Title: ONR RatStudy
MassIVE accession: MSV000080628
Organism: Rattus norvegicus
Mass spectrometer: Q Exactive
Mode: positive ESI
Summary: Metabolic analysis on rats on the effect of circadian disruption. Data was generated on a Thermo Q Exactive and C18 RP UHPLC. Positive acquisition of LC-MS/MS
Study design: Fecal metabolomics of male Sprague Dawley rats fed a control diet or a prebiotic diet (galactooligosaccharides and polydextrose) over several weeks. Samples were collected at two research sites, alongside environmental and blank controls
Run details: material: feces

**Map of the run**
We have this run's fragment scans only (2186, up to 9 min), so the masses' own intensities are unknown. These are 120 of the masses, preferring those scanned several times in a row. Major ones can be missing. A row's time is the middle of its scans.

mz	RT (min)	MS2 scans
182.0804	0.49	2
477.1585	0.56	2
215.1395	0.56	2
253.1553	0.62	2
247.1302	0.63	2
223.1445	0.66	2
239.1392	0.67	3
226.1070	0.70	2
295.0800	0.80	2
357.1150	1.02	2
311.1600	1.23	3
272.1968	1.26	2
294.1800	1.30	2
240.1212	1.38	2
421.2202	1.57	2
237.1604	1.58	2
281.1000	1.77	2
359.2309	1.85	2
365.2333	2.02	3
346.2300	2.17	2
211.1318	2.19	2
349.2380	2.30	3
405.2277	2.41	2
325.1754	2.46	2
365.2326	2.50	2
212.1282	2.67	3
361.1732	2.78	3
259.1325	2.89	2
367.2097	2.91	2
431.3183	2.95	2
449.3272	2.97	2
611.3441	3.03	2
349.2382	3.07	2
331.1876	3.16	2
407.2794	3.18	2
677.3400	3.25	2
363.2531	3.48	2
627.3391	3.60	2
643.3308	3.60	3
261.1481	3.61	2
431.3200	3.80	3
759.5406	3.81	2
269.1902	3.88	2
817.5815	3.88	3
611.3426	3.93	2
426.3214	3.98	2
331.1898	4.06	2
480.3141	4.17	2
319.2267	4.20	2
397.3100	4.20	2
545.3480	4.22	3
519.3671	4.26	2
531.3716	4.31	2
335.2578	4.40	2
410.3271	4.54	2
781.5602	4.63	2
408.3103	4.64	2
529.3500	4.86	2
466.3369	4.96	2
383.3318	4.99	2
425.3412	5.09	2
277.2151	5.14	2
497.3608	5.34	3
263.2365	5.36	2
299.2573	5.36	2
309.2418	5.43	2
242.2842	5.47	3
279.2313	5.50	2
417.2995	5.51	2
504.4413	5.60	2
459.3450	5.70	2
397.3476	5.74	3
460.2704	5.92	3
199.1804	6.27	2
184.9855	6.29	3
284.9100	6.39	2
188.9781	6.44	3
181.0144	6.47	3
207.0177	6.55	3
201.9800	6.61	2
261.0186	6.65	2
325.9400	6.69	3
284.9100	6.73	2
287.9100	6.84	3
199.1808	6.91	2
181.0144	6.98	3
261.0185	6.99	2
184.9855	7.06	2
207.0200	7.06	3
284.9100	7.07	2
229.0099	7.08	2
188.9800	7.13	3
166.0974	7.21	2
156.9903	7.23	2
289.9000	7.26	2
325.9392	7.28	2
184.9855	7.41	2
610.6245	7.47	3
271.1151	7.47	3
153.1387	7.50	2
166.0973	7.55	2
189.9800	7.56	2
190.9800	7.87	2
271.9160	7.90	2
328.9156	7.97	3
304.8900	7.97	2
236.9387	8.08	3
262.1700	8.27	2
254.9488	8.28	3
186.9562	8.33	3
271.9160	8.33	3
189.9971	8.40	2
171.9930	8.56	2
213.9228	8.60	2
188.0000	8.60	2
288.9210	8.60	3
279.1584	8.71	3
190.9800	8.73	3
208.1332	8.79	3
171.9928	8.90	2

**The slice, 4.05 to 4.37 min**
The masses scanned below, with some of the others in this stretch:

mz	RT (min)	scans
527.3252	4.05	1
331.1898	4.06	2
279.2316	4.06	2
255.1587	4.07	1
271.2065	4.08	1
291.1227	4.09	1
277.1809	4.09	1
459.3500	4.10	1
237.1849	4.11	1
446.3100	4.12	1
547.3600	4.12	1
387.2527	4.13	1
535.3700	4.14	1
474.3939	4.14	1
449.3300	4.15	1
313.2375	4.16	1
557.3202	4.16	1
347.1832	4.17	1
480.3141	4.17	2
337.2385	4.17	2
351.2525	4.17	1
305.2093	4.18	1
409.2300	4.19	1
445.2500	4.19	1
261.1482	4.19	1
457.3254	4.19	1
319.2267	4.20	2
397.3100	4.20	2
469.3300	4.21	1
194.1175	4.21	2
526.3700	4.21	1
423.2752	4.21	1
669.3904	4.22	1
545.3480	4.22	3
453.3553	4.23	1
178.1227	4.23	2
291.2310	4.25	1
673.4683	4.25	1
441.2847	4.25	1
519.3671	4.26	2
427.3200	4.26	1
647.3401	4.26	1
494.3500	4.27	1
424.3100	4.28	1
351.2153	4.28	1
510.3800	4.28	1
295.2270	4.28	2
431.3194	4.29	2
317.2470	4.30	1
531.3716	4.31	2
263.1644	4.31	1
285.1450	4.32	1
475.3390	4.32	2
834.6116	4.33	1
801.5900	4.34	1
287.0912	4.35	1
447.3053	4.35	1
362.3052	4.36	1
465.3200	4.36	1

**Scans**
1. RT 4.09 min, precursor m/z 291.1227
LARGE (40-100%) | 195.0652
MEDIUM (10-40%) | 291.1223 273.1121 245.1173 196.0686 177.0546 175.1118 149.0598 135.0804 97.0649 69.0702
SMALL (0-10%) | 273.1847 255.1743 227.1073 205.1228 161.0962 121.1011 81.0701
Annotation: Ion C16H19O5+, likely [M+H]+ of C16H18O5; structure open.
Fragment ions:
  69.0702: C5H9+
  81.0701: C6H9+
  97.0649: C6H9O+ loss of C10H10O4
  135.0804: C9H11O+ loss of C7H8O4
  149.0598: C9H9O2+ loss of C7H10O3
  161.0962: C11H13O+ loss of C5H6O4
  175.1118: C12H15O+ loss of C4H4O4
  177.0546: C10H9O3+ loss of C6H10O2
  195.0652: C10H11O4+ loss of C6H8O
  205.1228: C13H17O2+ loss of C3H2O3
  227.1073: C15H15O2+ loss of CH2O2 + H2O
  245.1173: C15H17O3+ loss of CH2O2
  273.1121: C16H17O4+ loss of H2O
  291.1223: C16H19O5+ precursor

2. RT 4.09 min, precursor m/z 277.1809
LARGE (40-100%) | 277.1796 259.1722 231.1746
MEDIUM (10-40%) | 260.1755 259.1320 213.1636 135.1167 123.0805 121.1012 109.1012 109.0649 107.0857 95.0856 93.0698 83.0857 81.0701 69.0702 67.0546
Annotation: The ion is C17H25O3+.
Fragment ions:
  67.0546: C5H7+
  69.0702: C5H9+
  81.0701: C6H9+ loss of C11H16O3
  83.0857: C6H11+ loss of C11H14O3
  93.0698: C7H9+ loss of C10H16O3
  95.0856: C7H11+ loss of C10H14O3
  107.0857: C8H11+ loss of C9H14O3
  109.0649: C7H9O+ loss of C10H16O2
  109.1012: C8H13+ loss of C9H12O3
  123.0805: C8H11O+ loss of C9H14O2
  135.1167: C10H15+ loss of C7H10O3
  213.1636: C16H21+ loss of CH2O2 + H2O
  231.1746: C16H23O+ loss of CH2O2
  277.1796: C17H25O3+ precursor
Chance of each structure for C17H24O3 [M+H]+:
  13-Keto-8(14)-Podocarpen-18-oic acid, CC1(C(=O)O)CCCC2(C)C3CCC(=O)C=C3CCC12 10%
  none of these 90%

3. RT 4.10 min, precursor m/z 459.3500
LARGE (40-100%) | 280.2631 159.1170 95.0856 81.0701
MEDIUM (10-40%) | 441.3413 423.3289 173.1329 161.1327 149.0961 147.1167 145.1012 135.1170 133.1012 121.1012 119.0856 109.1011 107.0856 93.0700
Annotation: The ion is C29H47O4+.
Fragment ions:
  81.0701: C6H9+
  93.0700: C7H9+
  95.0856: C7H11+
  107.0856: C8H11+
  109.1011: C8H13+
  119.0856: C9H11+
  133.1012: C10H13+
  135.1170: C10H15+
  145.1012: C11H13+
  147.1167: C11H15+
  149.0961: C10H13O+
  159.1170: C12H15+
  161.1327: C12H17+
  173.1329: C13H17+
  423.3289: C29H43O2+ loss of 2 H2O

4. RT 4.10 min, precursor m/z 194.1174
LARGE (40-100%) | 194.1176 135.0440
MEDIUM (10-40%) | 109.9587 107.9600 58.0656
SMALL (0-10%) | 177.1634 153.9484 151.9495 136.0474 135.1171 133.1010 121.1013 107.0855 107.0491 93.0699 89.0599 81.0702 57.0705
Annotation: Ion C11H16NO2+, likely [M+H]+ of C11H15NO2; structure open.
Fragment ions:
  57.0705: C4H9+ loss of C7H7NO2
  58.0656: C3H8N+ loss of C8H8O2
  81.0702: C6H9+ loss of C5H7NO2
  93.0699: C7H9+ loss of C4H7NO2
  107.0491: C7H7O+ loss of C4H9NO
  107.0855: C8H11+ loss of C3H5NO2
  133.1010: C10H13+ loss of CH3NO2
  135.0440: C8H7O2+ loss of C3H9N
  135.1171: C10H15+ loss of CHNO2
  194.1176: C11H16NO2+ precursor

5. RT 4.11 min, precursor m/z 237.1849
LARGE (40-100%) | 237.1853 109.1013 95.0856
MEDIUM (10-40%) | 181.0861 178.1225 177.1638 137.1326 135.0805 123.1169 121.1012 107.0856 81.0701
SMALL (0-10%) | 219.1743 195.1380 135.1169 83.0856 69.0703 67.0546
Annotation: Ion C15H25O2+, likely [M+H]+ of C15H24O2; structure open.
Fragment ions:
  67.0546: C5H7+ loss of C10H18O2
  69.0703: C5H9+ loss of C10H16O2
  81.0701: C6H9+ loss of C9H16O2
  83.0856: C6H11+ loss of C9H14O2
  95.0856: C7H11+ loss of C8H14O2
  107.0856: C8H11+ loss of C7H14O2
  109.1013: C8H13+ loss of C7H12O2
  123.1169: C9H15+ loss of C6H10O2
  135.0805: C9H11O+ loss of C6H14O
  135.1169: C10H15+ loss of C5H10O2
  137.1326: C10H17+ loss of C5H8O2
  177.1638: C13H21+ loss of C2H4O2
  195.1380: C12H19O2+ loss of C3H6
  219.1743: C15H23O+ loss of H2O
  237.1853: C15H25O2+ precursor
Chance of each structure for C15H24O2 [M+H]+:
  farnesoic acid, CC(C)=CCCC(C)=CCCC(C)=CC(=O)O 5%
  Sanghuanglin, C=C1CCCC(C)(C)C1CCC(C)=CC(=O)O 5%
  none of these 90%

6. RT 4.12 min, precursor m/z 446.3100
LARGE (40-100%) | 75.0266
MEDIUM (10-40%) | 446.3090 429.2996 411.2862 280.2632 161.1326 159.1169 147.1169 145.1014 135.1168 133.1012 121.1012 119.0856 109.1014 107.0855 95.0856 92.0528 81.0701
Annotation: Tentative composition C27H44NO2S+. This ion alone may not settle the call.
Fragment ions:
  75.0266: C3H7S+
  81.0701: C6H9+
  92.0528: C3H10NS+
  95.0856: C7H11+
  107.0855: C8H11+
  109.1014: C8H13+
  119.0856: C9H11+
  133.1012: C10H13+
  135.1168: C10H15+
  145.1014: C11H13+
  147.1169: C11H15+
  159.1169: C12H15+
  161.1326: C12H17+
  280.2632: C18H34NO+ loss of C9H10OS
  446.3090: C27H44NO2S+ precursor

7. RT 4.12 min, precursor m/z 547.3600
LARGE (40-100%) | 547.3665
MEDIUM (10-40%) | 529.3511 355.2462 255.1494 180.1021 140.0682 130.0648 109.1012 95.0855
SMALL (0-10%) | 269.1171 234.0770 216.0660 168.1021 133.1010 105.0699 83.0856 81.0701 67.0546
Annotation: Mass differences fit H2O to 529.3511. Small ions: 133.1010 C10H13+, 130.0648 C9H8N+, 109.1012 C8H13+, 105.0699 C8H9+, 95.0855 C7H11+, 83.0856 C6H11+, 81.0701 C6H9+, 67.0546 C5H7+. Often a marker: 130.0648 (indole methylene); isomers are possible.

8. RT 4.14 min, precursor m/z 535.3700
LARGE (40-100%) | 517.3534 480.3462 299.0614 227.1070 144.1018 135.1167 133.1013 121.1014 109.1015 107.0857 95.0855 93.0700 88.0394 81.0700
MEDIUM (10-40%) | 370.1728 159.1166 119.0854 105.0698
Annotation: Small ions: 159.1166 C12H15+, 135.1167 C10H15+, 133.1013 C10H13+, 119.0854 C9H11+, 109.1015 C8H13+, 107.0857 C8H11+, 105.0698 C8H9+, 95.0855 C7H11+, 93.0700 C7H9+, 88.0394 C3H6NO2+, 81.0700 C6H9+.

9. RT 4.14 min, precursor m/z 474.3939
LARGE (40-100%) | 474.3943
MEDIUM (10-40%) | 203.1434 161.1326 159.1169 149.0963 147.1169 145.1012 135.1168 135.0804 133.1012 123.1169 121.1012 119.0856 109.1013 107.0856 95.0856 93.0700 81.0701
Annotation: The ion is C30H52NO3+. Class: Prenol lipids.
Fragment ions:
  81.0701: C6H9+
  93.0700: C7H9+
  95.0856: C7H11+
  107.0856: C8H11+
  109.1013: C8H13+
  119.0856: C9H11+
  123.1169: C9H15+
  133.1012: C10H13+
  135.0804: C9H11O+
  135.1168: C10H15+
  145.1012: C11H13+
  147.1169: C11H15+
  149.0963: C10H13O+
  159.1169: C12H15+
  161.1326: C12H17+
  203.1434: C14H19O+
  474.3943: C30H52NO3+ precursor

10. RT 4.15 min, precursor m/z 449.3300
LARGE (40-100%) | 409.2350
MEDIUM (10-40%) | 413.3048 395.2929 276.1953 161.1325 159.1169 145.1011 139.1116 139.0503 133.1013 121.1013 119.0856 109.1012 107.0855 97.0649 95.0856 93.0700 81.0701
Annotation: Small ions: 161.1325 C12H17+, 159.1169 C12H15+, 145.1011 C11H13+, 133.1013 C10H13+, 119.0856 C9H11+, 109.1012 C8H13+, 107.0855 C8H11+, 95.0856 C7H11+, 93.0700 C7H9+, 81.0701 C6H9+.

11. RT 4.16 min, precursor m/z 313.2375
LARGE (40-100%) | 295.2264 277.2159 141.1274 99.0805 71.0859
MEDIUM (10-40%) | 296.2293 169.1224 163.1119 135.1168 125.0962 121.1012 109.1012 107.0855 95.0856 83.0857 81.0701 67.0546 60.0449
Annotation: The ion is C18H33O4+.
Fragment ions:
  67.0546: C5H7+
  71.0859: C5H11+
  81.0701: C6H9+
  83.0857: C6H11+
  95.0856: C7H11+
  99.0805: C6H11O+
  107.0855: C8H11+
  109.1012: C8H13+
  125.0962: C8H13O+ loss of C10H20O3
  135.1168: C10H15+ loss of C8H18O4
  141.1274: C9H17O+ loss of C9H16O3
  163.1119: C11H15O+
  169.1224: C10H17O2+ loss of C8H16O2
  277.2159: C18H29O2+ loss of 2 H2O
  295.2264: C18H31O3+ loss of H2O

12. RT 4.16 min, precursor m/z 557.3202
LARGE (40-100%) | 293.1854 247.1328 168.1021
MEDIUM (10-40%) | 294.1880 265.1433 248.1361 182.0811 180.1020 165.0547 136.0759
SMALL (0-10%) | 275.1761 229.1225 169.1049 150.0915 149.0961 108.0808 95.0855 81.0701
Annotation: Small ions: 108.0808 C7H10N+, 95.0855 C7H11+, 81.0701 C6H9+.

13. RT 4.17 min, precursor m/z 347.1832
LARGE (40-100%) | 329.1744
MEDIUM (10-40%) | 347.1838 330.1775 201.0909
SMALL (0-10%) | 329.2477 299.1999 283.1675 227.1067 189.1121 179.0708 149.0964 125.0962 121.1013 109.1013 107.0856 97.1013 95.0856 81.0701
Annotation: Ion C20H27O5+, likely [M+H]+ of C20H26O5; structure open. This scan alone may not settle the call.
Fragment ions:
  81.0701: C6H9+
  95.0856: C7H11+
  97.1013: C7H13+
  107.0856: C8H11+
  109.1013: C8H13+
  125.0962: C8H13O+
  149.0964: C10H13O+ loss of C10H14O4
  179.0708: C10H11O3+ loss of C10H16O2
  189.1121: C9H17O4+ loss of C11H10O
  201.0909: C13H13O2+ loss of C7H14O3
  227.1067: C15H15O2+ loss of C5H12O3
  283.1675: C19H23O2+ loss of CH2O2 + H2O
  329.1744: C20H25O4+ loss of H2O
  347.1838: C20H27O5+ precursor

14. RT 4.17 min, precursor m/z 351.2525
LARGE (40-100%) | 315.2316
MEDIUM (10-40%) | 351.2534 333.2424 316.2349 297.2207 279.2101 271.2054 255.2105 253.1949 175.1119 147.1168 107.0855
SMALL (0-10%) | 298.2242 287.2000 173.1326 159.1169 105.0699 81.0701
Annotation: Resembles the [M+H-H2O]+ spectrum of 5beta-Bufol (CC(CCCC(C)(O)CO)C1CCC2C3C(O)CC4CC(O)CCC4(C)C3CC(O)C12C, m/z 435.3469); the precursor differs by -C6H12. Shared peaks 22, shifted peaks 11. That gives C21H35O4+. The formula is firmer than the structure.
Fragment ions:
  105.0699: C8H9+
  107.0855: C8H11+
  147.1168: C11H15+
  159.1169: C12H15+ loss of C9H20O4
  173.1326: C13H17+ loss of C8H18O4
  253.1949: C19H25+
  255.2105: C19H27+
  271.2054: C19H27O+
  279.2101: C21H27+
  297.2207: C21H29O+ loss of 3 H2O
  315.2316: C21H31O2+ loss of 2 H2O
  333.2424: C21H33O3+ loss of H2O
  351.2534: C21H35O4+ precursor

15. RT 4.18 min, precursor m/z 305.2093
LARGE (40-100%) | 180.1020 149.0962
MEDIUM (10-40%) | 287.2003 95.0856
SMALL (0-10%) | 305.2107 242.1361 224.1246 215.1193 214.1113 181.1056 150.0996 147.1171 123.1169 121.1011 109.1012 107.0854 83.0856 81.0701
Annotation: Tentative composition C19H29O3+. This scan alone may not settle the call.
Fragment ions:
  81.0701: C6H9+
  83.0856: C6H11+
  95.0856: C7H11+
  107.0854: C8H11+ loss of C11H18O3
  109.1012: C8H13+ loss of C11H16O3
  123.1169: C9H15+ loss of C10H14O3
  147.1171: C11H15+ loss of C8H14O3
  149.0962: C10H13O+ loss of C9H16O2
  287.2003: C19H27O2+ loss of H2O
  305.2107: C19H29O3+ precursor

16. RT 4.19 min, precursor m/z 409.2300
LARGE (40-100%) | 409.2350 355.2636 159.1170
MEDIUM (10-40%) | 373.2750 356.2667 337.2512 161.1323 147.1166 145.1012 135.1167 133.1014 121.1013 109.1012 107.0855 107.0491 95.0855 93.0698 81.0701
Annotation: Small ions: 161.1323 C12H17+, 159.1170 C12H15+, 147.1166 C11H15+, 145.1012 C11H13+, 135.1167 C10H15+, 133.1014 C10H13+, 109.1012 C8H13+, 107.0855 C8H11+, 95.0855 C7H11+, 93.0698 C7H9+, 81.0701 C6H9+.

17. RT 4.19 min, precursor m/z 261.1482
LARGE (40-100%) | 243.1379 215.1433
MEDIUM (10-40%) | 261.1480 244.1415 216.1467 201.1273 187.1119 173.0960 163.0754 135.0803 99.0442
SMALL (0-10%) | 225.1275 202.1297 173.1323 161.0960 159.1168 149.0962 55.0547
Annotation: The ion is C16H21O3+.
Fragment ions:
  55.0547: C4H7+
  99.0442: C5H7O2+ loss of C11H14O
  135.0803: C9H11O+ loss of C7H10O2
  149.0962: C10H13O+ loss of C6H8O2
  159.1168: C12H15+ loss of C4H6O3
  161.0960: C11H13O+ loss of C5H8O2
  163.0754: C10H11O2+ loss of C6H10O
  173.0960: C12H13O+ loss of C4H8O2
  173.1323: C13H17+ loss of C3H4O3
  187.1119: C13H15O+ loss of C3H6O2
  201.1273: C14H17O+ loss of C2H4O2
  215.1433: C15H19O+ loss of CH2O2
  225.1275: C16H17O+ loss of 2 H2O
  243.1379: C16H19O2+ loss of H2O
  261.1480: C16H21O3+ precursor

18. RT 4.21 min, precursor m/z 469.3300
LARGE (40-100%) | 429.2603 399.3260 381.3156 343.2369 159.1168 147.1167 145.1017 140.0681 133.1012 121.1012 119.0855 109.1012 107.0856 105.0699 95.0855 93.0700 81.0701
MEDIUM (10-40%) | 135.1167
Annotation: Tentative composition C30H45O4+.
Fragment ions:
  81.0701: C6H9+
  93.0700: C7H9+
  95.0855: C7H11+
  105.0699: C8H9+
  107.0856: C8H11+
  109.1012: C8H13+
  119.0855: C9H11+
  133.1012: C10H13+
  135.1167: C10H15+
  145.1017: C11H13+
  147.1167: C11H15+
  159.1168: C12H15+
  381.3156: C27H41O+ loss of C3H4O3
  399.3260: C27H43O2+ loss of C3H2O2

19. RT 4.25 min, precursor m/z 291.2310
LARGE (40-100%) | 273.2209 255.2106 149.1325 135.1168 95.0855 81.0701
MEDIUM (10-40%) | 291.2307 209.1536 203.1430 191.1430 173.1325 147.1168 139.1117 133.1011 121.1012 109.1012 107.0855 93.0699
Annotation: The ion is C19H31O2+.
Fragment ions:
  81.0701: C6H9+
  93.0699: C7H9+ loss of C12H22O2
  95.0855: C7H11+ loss of C12H20O2
  107.0855: C8H11+ loss of C11H20O2
  109.1012: C8H13+ loss of C11H18O2
  133.1011: C10H13+ loss of C9H18O2
  135.1168: C10H15+ loss of C9H16O2
  139.1117: C9H15O+ loss of C10H16O
  147.1168: C11H15+ loss of C8H16O2
  149.1325: C11H17+ loss of C8H14O2
  173.1325: C13H17+ loss of C6H14O2
  191.1430: C13H19O+ loss of C6H12O
  203.1430: C14H19O+ loss of C5H12O
  209.1536: C13H21O2+ loss of C6H10
  255.2106: C19H27+ loss of 2 H2O
  273.2209: C19H29O+ loss of H2O
  291.2307: C19H31O2+ precursor

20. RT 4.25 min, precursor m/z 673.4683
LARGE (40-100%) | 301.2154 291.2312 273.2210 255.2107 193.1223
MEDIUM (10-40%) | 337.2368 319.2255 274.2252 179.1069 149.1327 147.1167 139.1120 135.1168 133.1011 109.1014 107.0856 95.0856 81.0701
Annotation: The ion is C40H65O8+.
Fragment ions:
  81.0701: C6H9+
  95.0856: C7H11+
  107.0856: C8H11+
  109.1014: C8H13+
  133.1011: C10H13+
  135.1168: C10H15+
  139.1120: C9H15O+
  147.1167: C11H15+
  149.1327: C11H17+
  179.1069: C11H15O2+
  193.1223: C12H17O2+
  255.2107: C19H27+
  273.2210: C19H29O+
  291.2312: C19H31O2+
  301.2154: C20H29O2+
  319.2255: C20H31O3+
  337.2368: C20H33O4+

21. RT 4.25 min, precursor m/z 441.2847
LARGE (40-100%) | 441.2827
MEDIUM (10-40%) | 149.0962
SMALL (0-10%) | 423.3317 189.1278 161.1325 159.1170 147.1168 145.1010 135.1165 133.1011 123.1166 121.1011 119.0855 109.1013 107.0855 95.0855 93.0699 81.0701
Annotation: Tentative composition C24H41O7+. This ion alone may not settle the call.
Fragment ions:
  81.0701: C6H9+
  93.0699: C7H9+
  95.0855: C7H11+
  107.0855: C8H11+
  109.1013: C8H13+
  119.0855: C9H11+
  123.1166: C9H15+
  133.1011: C10H13+
  135.1165: C10H15+
  145.1010: C11H13+
  147.1168: C11H15+
  149.0962: C10H13O+
  159.1170: C12H15+
  161.1325: C12H17+
  189.1278: C13H17O+
  441.2827: C24H41O7+ precursor

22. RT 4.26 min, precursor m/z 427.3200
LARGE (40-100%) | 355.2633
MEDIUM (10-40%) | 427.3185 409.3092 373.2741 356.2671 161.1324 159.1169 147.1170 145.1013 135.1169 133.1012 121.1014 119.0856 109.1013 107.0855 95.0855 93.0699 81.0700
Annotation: Mass differences fit H2O to 409.3092. Small ions: 161.1324 C12H17+, 159.1169 C12H15+, 147.1170 C11H15+, 145.1013 C11H13+, 135.1169 C10H15+, 133.1012 C10H13+, 119.0856 C9H11+, 109.1013 C8H13+, 107.0855 C8H11+, 95.0855 C7H11+, 93.0699 C7H9+, 81.0700 C6H9+.

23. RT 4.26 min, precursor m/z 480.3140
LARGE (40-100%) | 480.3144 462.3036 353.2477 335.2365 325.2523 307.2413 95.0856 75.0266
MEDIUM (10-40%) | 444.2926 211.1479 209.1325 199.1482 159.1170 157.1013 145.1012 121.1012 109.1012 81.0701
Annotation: Ion C27H46NO4S+, likely [M+H]+ of C27H45NO4S; structure open. Class: Steroids and steroid derivatives.
Fragment ions:
  75.0266: C3H7S+
  81.0701: C6H9+
  95.0856: C7H11+
  109.1012: C8H13+
  145.1012: C11H13+
  157.1013: C12H13+
  159.1170: C12H15+
  199.1482: C15H19+
  209.1325: C16H17+
  211.1479: C16H19+
  325.2523: C23H33O+
  335.2365: C24H31O+
  353.2477: C24H33O2+
  444.2926: C27H42NO2S+ loss of 2 H2O
  462.3036: C27H44NO3S+ loss of H2O
  480.3144: C27H46NO4S+ precursor
Chance of each structure for C27H45NO4S [M+H]+:
  CSCCNC(=O)C=CC(C)C1CCC2C3C(O)C(O)C4CC(O)CCC4(C)C3CCC12C (in silico) 11%
  CSCCNC(=O)CC=C(C)C1CCC2C3C(O)CC4CC(O)CCC4(C)C3CC(O)C12C (in silico) 4%
  none of these 85%

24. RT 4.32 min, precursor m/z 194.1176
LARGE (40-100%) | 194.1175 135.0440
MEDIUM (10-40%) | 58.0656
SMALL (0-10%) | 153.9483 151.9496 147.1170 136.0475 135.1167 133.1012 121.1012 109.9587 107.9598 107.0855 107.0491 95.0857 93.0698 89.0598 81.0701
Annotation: Ion C11H16NO2+, likely [M+H]+ of C11H15NO2; structure open.
Fragment ions:
  58.0656: C3H8N+ loss of C8H8O2
  81.0701: C6H9+ loss of C5H7NO2
  93.0698: C7H9+ loss of C4H7NO2
  95.0857: C7H11+ loss of C4H5NO2
  107.0491: C7H7O+ loss of C4H9NO
  107.0855: C8H11+ loss of C3H5NO2
  133.1012: C10H13+ loss of CH3NO2
  135.0440: C8H7O2+ loss of C3H9N
  135.1167: C10H15+ loss of CHNO2
  194.1175: C11H16NO2+ precursor

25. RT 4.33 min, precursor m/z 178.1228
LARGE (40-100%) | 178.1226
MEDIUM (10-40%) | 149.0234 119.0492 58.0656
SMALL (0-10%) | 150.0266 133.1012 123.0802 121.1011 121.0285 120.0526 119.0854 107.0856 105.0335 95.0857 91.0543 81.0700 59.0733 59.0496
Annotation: Ion C11H16NO+, likely [M]+ of C11H16NO; structure open.
Fragment ions:
  58.0656: C3H8N+ loss of C8H8O
  59.0496: C3H7O+ loss of C8H9N
  91.0543: C7H7+ loss of C4H9NO
  119.0492: C8H7O+ loss of C3H9N
  178.1226: C11H16NO+ precursor

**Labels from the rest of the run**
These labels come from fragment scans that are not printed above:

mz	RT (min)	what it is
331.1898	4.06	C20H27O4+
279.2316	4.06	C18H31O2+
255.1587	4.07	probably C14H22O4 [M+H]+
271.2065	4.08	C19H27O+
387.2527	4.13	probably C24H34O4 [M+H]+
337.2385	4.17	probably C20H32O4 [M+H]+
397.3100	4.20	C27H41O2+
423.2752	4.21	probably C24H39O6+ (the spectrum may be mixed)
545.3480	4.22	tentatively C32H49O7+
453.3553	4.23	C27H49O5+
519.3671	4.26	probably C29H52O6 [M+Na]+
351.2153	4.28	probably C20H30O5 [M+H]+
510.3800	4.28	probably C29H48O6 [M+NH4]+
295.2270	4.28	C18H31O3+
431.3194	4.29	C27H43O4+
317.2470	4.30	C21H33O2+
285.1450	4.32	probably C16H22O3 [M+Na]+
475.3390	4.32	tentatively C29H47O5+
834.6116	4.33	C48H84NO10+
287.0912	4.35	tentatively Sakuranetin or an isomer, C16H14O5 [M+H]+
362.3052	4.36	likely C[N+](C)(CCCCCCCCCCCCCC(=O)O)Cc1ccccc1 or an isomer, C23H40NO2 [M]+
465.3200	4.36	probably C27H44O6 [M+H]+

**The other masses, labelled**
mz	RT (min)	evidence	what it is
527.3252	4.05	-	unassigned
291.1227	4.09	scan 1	probably C16H18O5 [M+H]+
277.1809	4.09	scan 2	C17H25O3+
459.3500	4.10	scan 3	C29H47O4+
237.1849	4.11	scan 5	probably C15H24O2 [M+H]+
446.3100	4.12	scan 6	tentatively C27H44NO2S+
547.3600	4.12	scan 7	unassigned
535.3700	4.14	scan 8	unassigned
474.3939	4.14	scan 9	C30H52NO3+
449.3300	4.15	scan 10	unassigned
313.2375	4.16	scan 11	C18H33O4+
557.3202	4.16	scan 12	unassigned
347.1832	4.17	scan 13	probably C20H26O5 [M+H]+
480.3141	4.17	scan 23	probably C27H45NO4S [M+H]+
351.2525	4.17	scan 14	C21H35O4+
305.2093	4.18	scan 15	tentatively C19H29O3+
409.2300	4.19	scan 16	unassigned
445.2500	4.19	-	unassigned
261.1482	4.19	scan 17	C16H21O3+
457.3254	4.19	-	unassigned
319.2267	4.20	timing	probably [M+H-H2O]+ of the molecule that gives 337.2385 (C20H32O4)
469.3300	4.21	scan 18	tentatively C30H45O4+
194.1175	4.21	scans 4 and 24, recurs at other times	probably C11H15NO2 [M+H]+ (perhaps background, or a peak's tail)
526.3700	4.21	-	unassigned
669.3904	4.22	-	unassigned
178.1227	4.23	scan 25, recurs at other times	probably C11H16NO [M]+ (perhaps background, or a peak's tail)
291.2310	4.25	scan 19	C19H31O2+
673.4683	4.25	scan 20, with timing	probably [2M+H]+ of the molecule that gives 337.2385 (C20H32O4)
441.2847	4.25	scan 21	tentatively C24H41O7+
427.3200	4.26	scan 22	unassigned
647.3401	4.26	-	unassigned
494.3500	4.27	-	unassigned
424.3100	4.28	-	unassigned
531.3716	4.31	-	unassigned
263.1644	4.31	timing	probably [M+H]+ of the molecule that gives 285.1450 (C16H22O3)
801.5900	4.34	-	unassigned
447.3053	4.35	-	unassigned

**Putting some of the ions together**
- At 4.17 min, 3 masses probably come from one molecule, C20H32O4: 337.2385 [M+H]+, 319.2267 [M+H-H2O]+ and 673.4683 [2M+H]+.
- At 4.32 min, 2 masses probably come from one molecule, C16H22O3: 285.1450 [M+Na]+ and 263.1644 [M+H]+.